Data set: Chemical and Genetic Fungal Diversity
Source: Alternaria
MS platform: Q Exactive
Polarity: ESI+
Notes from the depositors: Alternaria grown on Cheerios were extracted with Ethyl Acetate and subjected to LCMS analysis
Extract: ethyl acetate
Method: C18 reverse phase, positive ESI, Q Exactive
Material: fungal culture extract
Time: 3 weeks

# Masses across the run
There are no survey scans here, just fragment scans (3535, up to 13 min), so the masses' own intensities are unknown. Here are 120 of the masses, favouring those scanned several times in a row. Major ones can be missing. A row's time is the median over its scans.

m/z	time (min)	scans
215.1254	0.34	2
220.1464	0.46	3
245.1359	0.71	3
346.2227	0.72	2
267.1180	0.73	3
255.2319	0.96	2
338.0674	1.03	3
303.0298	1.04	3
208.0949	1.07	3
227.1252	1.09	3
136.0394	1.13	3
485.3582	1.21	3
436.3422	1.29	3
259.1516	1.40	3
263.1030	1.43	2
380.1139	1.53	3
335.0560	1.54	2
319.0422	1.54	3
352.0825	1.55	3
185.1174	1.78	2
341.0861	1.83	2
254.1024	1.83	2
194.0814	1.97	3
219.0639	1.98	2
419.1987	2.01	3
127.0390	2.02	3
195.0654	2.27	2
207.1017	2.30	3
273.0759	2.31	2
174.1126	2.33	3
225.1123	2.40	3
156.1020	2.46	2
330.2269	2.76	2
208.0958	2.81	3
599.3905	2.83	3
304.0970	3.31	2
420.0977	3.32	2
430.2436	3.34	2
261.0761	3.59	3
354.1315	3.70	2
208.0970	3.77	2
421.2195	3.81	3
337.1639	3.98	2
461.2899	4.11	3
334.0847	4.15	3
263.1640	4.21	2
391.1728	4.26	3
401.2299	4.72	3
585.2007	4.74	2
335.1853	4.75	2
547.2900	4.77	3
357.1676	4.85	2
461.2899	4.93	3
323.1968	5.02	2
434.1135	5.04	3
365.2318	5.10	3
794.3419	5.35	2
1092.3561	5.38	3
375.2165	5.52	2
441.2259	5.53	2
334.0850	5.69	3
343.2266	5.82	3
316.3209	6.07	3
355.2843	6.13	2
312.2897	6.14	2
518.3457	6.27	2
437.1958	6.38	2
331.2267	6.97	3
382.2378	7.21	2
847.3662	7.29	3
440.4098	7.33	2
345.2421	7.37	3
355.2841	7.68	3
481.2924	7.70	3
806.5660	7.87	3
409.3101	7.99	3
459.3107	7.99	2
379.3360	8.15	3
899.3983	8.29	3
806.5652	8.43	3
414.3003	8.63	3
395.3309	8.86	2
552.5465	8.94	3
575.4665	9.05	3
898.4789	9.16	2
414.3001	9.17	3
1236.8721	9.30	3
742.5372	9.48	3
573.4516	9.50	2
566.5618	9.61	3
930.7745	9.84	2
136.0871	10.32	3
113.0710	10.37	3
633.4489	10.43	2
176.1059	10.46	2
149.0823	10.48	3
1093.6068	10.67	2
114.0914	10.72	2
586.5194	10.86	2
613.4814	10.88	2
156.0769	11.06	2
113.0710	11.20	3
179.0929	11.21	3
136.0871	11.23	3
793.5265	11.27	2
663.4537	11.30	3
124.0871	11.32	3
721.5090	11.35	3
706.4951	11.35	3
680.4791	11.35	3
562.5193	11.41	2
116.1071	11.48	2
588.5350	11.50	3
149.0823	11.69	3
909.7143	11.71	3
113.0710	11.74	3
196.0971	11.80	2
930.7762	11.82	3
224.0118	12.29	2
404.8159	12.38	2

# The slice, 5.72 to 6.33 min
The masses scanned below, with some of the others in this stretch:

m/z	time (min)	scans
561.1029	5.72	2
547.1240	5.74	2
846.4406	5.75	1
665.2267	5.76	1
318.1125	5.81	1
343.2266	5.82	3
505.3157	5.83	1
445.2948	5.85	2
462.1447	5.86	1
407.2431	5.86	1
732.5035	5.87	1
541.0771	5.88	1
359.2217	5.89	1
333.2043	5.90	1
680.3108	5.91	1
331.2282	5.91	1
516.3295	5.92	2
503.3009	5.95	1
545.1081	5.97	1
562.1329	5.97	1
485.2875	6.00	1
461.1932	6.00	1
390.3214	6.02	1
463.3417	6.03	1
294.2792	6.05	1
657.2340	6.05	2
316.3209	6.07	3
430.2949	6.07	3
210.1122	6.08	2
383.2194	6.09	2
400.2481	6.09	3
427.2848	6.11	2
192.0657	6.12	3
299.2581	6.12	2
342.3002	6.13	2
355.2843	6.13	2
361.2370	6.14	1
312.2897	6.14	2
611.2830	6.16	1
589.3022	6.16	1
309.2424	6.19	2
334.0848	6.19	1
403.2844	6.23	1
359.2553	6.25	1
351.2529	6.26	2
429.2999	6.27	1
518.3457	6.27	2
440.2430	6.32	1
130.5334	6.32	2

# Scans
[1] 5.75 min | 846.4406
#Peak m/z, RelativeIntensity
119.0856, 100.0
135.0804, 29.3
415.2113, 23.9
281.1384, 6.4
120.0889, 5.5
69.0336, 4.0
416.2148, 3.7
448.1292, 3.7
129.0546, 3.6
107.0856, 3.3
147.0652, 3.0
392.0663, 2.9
Tentatively Dimethyldibenzylidene sorbitol, Cc1ccc(C2OC3COC(c4ccc(C)c(C)c4)OC3C(C(O)CO)O2)cc1C or a related isomer (C24H30O6, [2M+NH4]+). Another ion of the same compound would help confirm this. (p = 0.56).
Peak assignments: 119.0856 = C9H11+ | 135.0804 = C9H11O+ | 281.1384 = C15H21O5+ | 415.2113 = C24H31O6+

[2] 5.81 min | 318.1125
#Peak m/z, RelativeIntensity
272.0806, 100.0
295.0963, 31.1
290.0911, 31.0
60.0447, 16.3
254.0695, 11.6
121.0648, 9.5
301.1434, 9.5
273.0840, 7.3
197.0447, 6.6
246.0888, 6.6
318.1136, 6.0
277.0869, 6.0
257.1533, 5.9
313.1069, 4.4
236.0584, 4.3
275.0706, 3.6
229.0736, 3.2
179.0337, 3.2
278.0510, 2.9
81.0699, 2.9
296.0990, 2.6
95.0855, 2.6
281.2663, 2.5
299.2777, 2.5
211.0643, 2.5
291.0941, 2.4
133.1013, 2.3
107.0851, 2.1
Low-mass fragments fit 121.0648 C8H9O+, 60.0447 C2H6NO+.

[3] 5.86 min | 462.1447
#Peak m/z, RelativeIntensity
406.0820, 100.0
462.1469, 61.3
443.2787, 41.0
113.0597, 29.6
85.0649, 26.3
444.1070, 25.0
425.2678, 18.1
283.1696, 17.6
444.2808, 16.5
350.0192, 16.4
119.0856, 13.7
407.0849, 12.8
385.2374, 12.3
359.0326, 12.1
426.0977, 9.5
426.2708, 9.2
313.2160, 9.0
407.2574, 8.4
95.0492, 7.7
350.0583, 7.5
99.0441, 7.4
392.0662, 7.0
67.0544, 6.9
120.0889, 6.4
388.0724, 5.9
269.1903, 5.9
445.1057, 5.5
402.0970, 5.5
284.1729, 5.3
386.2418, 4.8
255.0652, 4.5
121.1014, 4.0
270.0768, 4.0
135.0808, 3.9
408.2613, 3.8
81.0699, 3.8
Mass differences fit C4H8 to 406.0820. Low-mass fragments fit 119.0856 C9H11+, 113.0597 C6H9O2+, 99.0441 C5H7O2+, 95.0492 C6H7O+, 85.0649 C5H9O+, 67.0544 C5H7+.

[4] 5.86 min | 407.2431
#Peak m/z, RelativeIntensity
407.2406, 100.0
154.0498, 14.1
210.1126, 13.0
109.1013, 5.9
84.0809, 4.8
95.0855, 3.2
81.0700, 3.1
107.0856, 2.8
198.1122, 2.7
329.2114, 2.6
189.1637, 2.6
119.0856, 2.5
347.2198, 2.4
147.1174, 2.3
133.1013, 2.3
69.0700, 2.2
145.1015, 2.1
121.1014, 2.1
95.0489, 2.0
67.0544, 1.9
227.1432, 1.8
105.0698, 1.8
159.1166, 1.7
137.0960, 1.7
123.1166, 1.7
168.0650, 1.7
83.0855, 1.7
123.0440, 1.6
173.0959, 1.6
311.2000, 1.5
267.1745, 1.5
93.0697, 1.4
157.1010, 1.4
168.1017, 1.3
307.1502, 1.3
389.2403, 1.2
Low-mass fragments fit 159.1166 C12H15+, 157.1010 C12H13+, 154.0498 C7H8NO3+, 147.1174 C11H15+, 145.1015 C11H13+, 137.0960 C9H13O+, 133.1013 C10H13+, 123.1166 C9H15+, 123.0440 C7H7O2+, 121.1014 C9H13+, 119.0856 C9H11+, 109.1013 C8H13+, 107.0856 C8H11+, 105.0698 C8H9+, 95.0855 C7H11+, 95.0489 C6H7O+, 93.0697 C7H9+, 84.0809 C5H10N+, 83.0855 C6H11+, 81.0700 C6H9+, 69.0700 C5H9+, 67.0544 C5H7+. Commonly read as 84.0809 (lysine or pipecolate immonium), though other structures fit.

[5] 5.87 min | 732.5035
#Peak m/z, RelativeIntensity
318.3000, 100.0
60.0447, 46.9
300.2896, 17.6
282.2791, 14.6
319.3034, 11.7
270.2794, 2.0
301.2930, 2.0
Tentative formulas, best first: C42H70NO9+ 0.66; C35H75NO12P+ 0.17. If right, neutral C42H69NO9, [M+H]+. Under C42H70NO9+: fragment formulas: 318.3000 C18H40NO3+, 300.2896 C18H38NO2+, 282.2791 C18H36NO+, 60.0447 C2H6NO+.

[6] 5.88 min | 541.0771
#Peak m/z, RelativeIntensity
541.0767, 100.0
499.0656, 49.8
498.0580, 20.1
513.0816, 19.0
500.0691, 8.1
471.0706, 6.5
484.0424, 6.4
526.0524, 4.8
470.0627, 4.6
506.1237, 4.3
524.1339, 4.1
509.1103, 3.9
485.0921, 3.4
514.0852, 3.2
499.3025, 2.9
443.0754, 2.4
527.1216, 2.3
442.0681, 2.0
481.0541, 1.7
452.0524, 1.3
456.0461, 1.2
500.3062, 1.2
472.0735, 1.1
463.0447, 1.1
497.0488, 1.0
Ion C29H17O11+, likely [M+H]+ of C29H16O11; structure open. (p = 0.81).
Peak assignments: 443.0754 = C25H15O8+ | 471.0706 = C26H15O9+ | 498.0580 = C27H14O10+• | 499.0656 = C27H15O10+ | 513.0816 = C28H17O10+ | 541.0767 = precursor

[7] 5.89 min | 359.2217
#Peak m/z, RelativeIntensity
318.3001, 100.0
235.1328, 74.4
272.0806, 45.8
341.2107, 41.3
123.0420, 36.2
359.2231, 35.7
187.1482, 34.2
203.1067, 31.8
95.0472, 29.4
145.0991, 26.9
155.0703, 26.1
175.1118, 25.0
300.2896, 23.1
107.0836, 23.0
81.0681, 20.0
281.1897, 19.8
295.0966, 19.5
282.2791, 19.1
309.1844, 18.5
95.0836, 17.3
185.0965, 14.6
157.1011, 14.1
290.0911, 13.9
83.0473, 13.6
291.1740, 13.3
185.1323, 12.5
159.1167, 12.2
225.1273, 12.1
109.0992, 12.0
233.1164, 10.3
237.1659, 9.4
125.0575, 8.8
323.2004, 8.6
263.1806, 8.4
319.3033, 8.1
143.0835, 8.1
The ion is C22H31O4+. This scan alone may not settle the call.

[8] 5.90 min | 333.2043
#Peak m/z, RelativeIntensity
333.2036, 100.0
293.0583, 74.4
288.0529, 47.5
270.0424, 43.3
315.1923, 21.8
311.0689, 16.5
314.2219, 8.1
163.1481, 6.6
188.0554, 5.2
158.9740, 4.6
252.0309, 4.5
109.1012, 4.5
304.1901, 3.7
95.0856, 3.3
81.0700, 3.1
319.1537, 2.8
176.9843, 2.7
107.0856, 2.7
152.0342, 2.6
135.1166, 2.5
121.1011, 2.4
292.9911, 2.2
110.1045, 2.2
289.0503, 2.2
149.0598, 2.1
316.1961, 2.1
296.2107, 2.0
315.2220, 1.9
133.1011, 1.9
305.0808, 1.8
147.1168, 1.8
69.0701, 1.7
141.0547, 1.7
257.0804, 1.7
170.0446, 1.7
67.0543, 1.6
Tentative composition C18H30NaO4+. Some main peaks are unassigned, so the spectrum may be mixed.

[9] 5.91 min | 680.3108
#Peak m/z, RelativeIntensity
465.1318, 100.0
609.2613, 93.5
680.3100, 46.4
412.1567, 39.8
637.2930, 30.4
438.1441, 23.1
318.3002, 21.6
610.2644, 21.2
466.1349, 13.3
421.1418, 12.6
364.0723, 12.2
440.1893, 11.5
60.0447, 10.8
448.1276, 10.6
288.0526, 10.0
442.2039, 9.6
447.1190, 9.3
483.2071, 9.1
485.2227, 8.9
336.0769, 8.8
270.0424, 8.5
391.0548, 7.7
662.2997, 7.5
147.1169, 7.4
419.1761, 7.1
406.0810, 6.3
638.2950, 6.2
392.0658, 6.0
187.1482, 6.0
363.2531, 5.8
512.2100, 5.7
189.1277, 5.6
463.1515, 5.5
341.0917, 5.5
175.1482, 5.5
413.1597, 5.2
Low-mass fragments fit 147.1169 C11H15+, 60.0447 C2H6NO+.

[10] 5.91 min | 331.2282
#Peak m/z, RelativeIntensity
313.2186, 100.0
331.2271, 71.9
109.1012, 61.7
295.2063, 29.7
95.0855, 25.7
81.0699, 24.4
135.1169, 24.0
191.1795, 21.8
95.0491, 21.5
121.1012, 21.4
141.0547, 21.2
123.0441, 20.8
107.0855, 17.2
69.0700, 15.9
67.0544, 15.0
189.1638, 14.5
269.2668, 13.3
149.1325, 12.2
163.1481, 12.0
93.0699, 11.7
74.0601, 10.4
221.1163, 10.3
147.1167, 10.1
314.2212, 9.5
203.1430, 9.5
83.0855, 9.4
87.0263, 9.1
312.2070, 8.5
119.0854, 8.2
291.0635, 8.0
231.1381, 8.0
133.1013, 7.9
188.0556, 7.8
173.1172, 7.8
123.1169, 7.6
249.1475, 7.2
The ion is C21H31O3+. (p = 1.00). Likely class: Prenol lipids.
Peak assignments: 67.0544 = C5H7+ | 69.0700 = C5H9+ | 81.0699 = C6H9+ | 83.0855 = C6H11+ | 93.0699 = C7H9+ | 95.0491 = C6H7O+ | 95.0855 = C7H11+ | 107.0855 = C8H11+ | 109.1012 = C8H13+ | 119.0854 = C9H11+ | 121.1012 = C9H13+ | 123.0441 = C7H7O2+ | 123.1169 = C9H15+ | 133.1013 = C10H13+ | 135.1169 = C10H15+ | 141.0547 = C7H9O3+ | 147.1167 = C11H15+ | 149.1325 = C11H17+ | 163.1481 = C12H19+ | 173.1172 = C9H17O3+ | 189.1638 = C14H21+ | 191.1795 = C14H23+ | 203.1430 = C14H19O+ | 231.1381 = C15H19O2+ | 295.2063 = C21H27O+ | 331.2271 = precursor

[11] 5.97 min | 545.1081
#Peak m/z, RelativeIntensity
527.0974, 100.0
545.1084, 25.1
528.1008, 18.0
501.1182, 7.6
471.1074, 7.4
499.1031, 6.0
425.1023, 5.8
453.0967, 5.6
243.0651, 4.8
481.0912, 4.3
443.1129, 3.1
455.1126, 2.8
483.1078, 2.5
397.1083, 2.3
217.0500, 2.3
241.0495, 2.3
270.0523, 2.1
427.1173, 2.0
The ion is C29H21O11+. (p = 1.00).
Peak assignments: 243.0651 = C14H11O4+ | 425.1023 = C26H17O6+ | 453.0967 = C27H17O7+ | 471.1074 = C27H19O8+ | 481.0912 = C28H17O8+ | 499.1031 = C28H19O9+ | 501.1182 = C28H21O9+ | 527.0974 = C29H19O10+ | 545.1084 = precursor

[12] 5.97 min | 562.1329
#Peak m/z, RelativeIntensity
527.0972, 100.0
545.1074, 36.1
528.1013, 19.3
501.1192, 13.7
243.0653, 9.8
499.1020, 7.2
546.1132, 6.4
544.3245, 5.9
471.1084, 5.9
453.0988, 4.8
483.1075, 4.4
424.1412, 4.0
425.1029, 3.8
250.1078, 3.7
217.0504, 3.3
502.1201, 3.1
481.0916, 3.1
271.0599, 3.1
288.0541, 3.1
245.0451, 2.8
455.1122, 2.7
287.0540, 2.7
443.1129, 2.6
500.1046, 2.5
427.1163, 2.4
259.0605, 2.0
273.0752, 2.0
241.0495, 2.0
Ion C29H24NO11+, likely [M+NH4]+ of C29H20O11; structure open. (p = 0.99).
Peak assignments: 243.0653 = C14H11O4+ | 471.1084 = C27H19O8+ | 483.1075 = C28H19O8+ | 499.1020 = C28H19O9+ | 501.1192 = C28H21O9+ | 527.0972 = C29H19O10+ | 545.1074 = C29H21O11+

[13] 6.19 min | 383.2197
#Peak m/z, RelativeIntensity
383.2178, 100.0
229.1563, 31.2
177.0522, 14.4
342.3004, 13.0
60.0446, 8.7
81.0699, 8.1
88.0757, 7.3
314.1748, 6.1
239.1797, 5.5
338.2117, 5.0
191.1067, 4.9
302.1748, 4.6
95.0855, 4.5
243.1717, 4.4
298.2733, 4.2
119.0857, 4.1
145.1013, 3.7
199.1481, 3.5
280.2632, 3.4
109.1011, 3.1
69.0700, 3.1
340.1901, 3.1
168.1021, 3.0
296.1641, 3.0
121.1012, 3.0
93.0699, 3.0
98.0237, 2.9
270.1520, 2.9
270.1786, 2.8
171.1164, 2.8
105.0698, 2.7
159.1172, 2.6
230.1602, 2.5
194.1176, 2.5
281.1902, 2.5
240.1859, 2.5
Ion C22H32NaO4+, likely [M+Na]+ of C22H32O4; structure open. (p = 0.93).
Peak assignments: 69.0700 = C5H9+ | 81.0699 = C6H9+ | 93.0699 = C7H9+ | 95.0855 = C7H11+ | 105.0698 = C8H9+ | 109.1011 = C8H13+ | 119.0857 = C9H11+ | 121.1012 = C9H13+ | 145.1013 = C11H13+ | 159.1172 = C12H15+ | 171.1164 = C13H15+ | 177.0522 = C8H10NaO3+ | 191.1067 = C12H15O2+ | 199.1481 = C15H19+ | 229.1563 = C14H22NaO+ | 239.1797 = C18H23+ | 243.1717 = C15H24NaO+ | 281.1902 = C20H25O+ | 383.2178 = precursor

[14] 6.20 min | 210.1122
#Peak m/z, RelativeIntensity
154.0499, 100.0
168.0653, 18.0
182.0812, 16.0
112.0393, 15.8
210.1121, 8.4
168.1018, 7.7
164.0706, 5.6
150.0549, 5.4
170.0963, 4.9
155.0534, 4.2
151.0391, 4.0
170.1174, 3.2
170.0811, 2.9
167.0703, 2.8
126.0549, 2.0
The ion is C11H16NO3+. (p = 1.00).
Peak assignments: 112.0393 = C5H6NO2+ | 150.0549 = C8H8NO2+ | 151.0391 = C8H7O3+ | 154.0499 = C7H8NO3+ | 164.0706 = C9H10NO2+ | 168.0653 = C8H10NO3+ | 168.1018 = C9H14NO2+ | 182.0812 = C9H12NO3+ | 210.1121 = precursor

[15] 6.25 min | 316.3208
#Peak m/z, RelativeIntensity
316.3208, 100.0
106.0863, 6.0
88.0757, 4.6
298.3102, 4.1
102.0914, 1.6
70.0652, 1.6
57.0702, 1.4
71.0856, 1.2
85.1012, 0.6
The ion is C19H42NO2+. (p = 1.00).
Peak assignments: 57.0702 = C4H9+ | 71.0856 = C5H11+ | 85.1012 = C6H13+ | 298.3102 = C19H40NO+ | 316.3208 = precursor

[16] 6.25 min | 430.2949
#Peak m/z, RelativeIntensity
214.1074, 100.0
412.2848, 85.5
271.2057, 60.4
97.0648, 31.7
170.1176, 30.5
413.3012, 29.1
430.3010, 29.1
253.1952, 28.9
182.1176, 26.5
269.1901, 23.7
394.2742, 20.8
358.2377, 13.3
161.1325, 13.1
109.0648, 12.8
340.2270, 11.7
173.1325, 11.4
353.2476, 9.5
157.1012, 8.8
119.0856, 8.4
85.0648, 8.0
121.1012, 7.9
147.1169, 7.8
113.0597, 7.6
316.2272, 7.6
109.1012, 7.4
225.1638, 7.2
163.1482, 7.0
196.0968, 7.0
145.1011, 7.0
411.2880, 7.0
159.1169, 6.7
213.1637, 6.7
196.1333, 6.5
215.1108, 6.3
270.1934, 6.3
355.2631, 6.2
[M+H]+ of C26H39NO4; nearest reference CCC(C)c1c(O)c(C(=O)C2C3C(C)CC(C)CC3C=CC2C2(C)OC2C)c(O)n1C, or a close isomer.
Peak assignments: 97.0648 = C6H9O+ | 109.1012 = C8H13+ | 119.0856 = C9H11+ | 121.1012 = C9H13+ | 145.1011 = C11H13+ | 147.1169 = C11H15+ | 159.1169 = C12H15+ | 161.1325 = C12H17+ | 163.1482 = C12H19+ | 170.1176 = C9H16NO2+ | 182.1176 = C10H16NO2+ | 196.0968 = C10H14NO3+ | 196.1333 = C11H18NO2+ | 213.1637 = C16H21+ | 214.1074 = C10H16NO4+ | 225.1638 = C17H21+ | 316.2272 = C20H30NO2+ | 340.2270 = C22H30NO2+ | 358.2377 = C22H32NO3+ | 394.2742 = C26H36NO2+ | 412.2848 = C26H38NO3+

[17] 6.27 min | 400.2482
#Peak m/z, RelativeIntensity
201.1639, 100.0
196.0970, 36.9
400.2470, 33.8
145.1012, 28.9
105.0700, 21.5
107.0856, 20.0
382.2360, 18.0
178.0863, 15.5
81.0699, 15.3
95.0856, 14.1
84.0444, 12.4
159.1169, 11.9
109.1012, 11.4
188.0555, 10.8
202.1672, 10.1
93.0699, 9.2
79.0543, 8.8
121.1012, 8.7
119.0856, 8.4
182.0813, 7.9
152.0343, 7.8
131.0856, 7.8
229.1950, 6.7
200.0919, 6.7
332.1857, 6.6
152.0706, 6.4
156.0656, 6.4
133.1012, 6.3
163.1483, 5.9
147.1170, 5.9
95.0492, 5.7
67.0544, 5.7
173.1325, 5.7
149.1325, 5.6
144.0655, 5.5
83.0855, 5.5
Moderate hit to Altersetin, C(=CC=CC)C1C=CC2CC(C)CCC2C1(C)C(O)=C1C(=O)C(C(C)O)N=C1O; C24H33NO4 as [M+H]+. The formula is firmer than the structure. Ambiguous: CC=CC=CC1C=CC2CC(C)CCC2C1(C)C(=O)c1c(O)[nH]c(C(C)O)c1O fits too. Compound class: Organoheterocyclic compounds > Pyrrolines.
Peak assignments: 79.0543 = C6H7+ | 81.0699 = C6H9+ | 84.0444 = C4H6NO+ | 93.0699 = C7H9+ | 95.0856 = C7H11+ | 105.0700 = C8H9+ | 107.0856 = C8H11+ | 109.1012 = C8H13+ | 119.0856 = C9H11+ | 121.1012 = C9H13+ | 131.0856 = C10H11+ | 133.1012 = C10H13+ | 145.1012 = C11H13+ | 147.1170 = C11H15+ | 152.0343 = C7H6NO3+ | 152.0706 = C8H10NO2+ | 156.0656 = C7H10NO3+ | 159.1169 = C12H15+ | 163.1483 = C12H19+ | 173.1325 = C13H17+ | 178.0863 = C10H12NO2+ | 182.0813 = C9H12NO3+ | 196.0970 = C10H14NO3+ | 201.1639 = C15H21+ | 332.1857 = C19H26NO4+ | 400.2470 = precursor

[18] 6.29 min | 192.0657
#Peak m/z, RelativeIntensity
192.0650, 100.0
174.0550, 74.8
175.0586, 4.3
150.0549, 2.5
The ion is C10H10NO3+. (p = 1.00).
Peak assignments: 174.0550 = C10H8NO2+ | 192.0650 = precursor

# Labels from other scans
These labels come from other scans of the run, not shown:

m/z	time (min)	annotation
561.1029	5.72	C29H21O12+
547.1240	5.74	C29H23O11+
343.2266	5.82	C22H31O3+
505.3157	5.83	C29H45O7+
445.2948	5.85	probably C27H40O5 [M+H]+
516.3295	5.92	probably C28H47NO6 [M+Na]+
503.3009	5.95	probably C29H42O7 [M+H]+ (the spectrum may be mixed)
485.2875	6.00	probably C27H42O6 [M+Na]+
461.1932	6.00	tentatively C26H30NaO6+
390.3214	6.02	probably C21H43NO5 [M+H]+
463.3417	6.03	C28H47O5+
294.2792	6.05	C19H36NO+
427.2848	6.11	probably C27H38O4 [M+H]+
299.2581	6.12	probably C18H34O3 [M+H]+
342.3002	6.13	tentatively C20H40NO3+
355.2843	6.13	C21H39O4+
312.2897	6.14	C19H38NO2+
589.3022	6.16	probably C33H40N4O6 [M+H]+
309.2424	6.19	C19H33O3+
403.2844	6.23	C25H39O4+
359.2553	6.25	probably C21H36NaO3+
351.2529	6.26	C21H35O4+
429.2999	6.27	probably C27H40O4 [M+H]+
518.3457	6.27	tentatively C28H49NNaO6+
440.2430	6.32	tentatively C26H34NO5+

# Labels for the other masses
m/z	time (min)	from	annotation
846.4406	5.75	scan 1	tentatively Dimethyldibenzylidene sorbitol or an isomer, C24H30O6 [2M+NH4]+
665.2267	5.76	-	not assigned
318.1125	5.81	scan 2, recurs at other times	not assigned (perhaps background, or a peak's tail)
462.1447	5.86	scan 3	not assigned
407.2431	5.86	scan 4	not assigned
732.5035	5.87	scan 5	not assigned
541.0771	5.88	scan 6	probably C29H16O11 [M+H]+
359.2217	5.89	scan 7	probably C22H31O4+
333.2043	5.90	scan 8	tentatively C18H30NaO4+ (the spectrum may be mixed)
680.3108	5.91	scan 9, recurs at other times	not assigned (perhaps background, or a peak's tail)
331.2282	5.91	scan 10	C21H31O3+
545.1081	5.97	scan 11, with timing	probably [M+H]+ of the molecule that gives 562.1329 (C29H20O11)
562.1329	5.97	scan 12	probably C29H20O11 [M+NH4]+
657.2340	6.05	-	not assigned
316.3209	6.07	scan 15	C19H42NO2+
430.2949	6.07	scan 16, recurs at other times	tentatively CCC(C)c1c(O)c(C(=O)C2C3C(C)CC(C)CC3C=CC2C2(C)OC2C)c(O)n1C or an isomer, C26H39NO4 [M+H]+ (perhaps background, or a peak's tail)
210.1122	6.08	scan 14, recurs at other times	C11H16NO3+ (perhaps background, or a peak's tail)
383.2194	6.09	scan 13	probably C22H32O4 [M+Na]+
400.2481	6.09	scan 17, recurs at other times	tentatively Altersetin or an isomer, C24H33NO4 [M+H]+ (perhaps background, or a peak's tail)
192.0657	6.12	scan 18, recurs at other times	C10H10NO3+ (perhaps background, or a peak's tail)
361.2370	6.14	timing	probably [M+H]+ of the molecule that gives 383.2194 (C22H32O4)
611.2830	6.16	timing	probably [M+Na]+ of the molecule that gives 589.3022 (C33H40N4O6)
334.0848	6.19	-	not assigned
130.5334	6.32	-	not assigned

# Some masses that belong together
- At 5.97 min, 2 masses probably come from one molecule, C29H20O11: 562.1329 [M+NH4]+ and 545.1081 [M+H]+.
- At 6.09 min, 2 masses probably come from one molecule, C22H32O4: 383.2194 [M+Na]+ and 361.2370 [M+H]+.
- At 6.16 min, 2 masses probably come from one molecule, C33H40N4O6: 589.3022 [M+H]+ and 611.2830 [M+Na]+.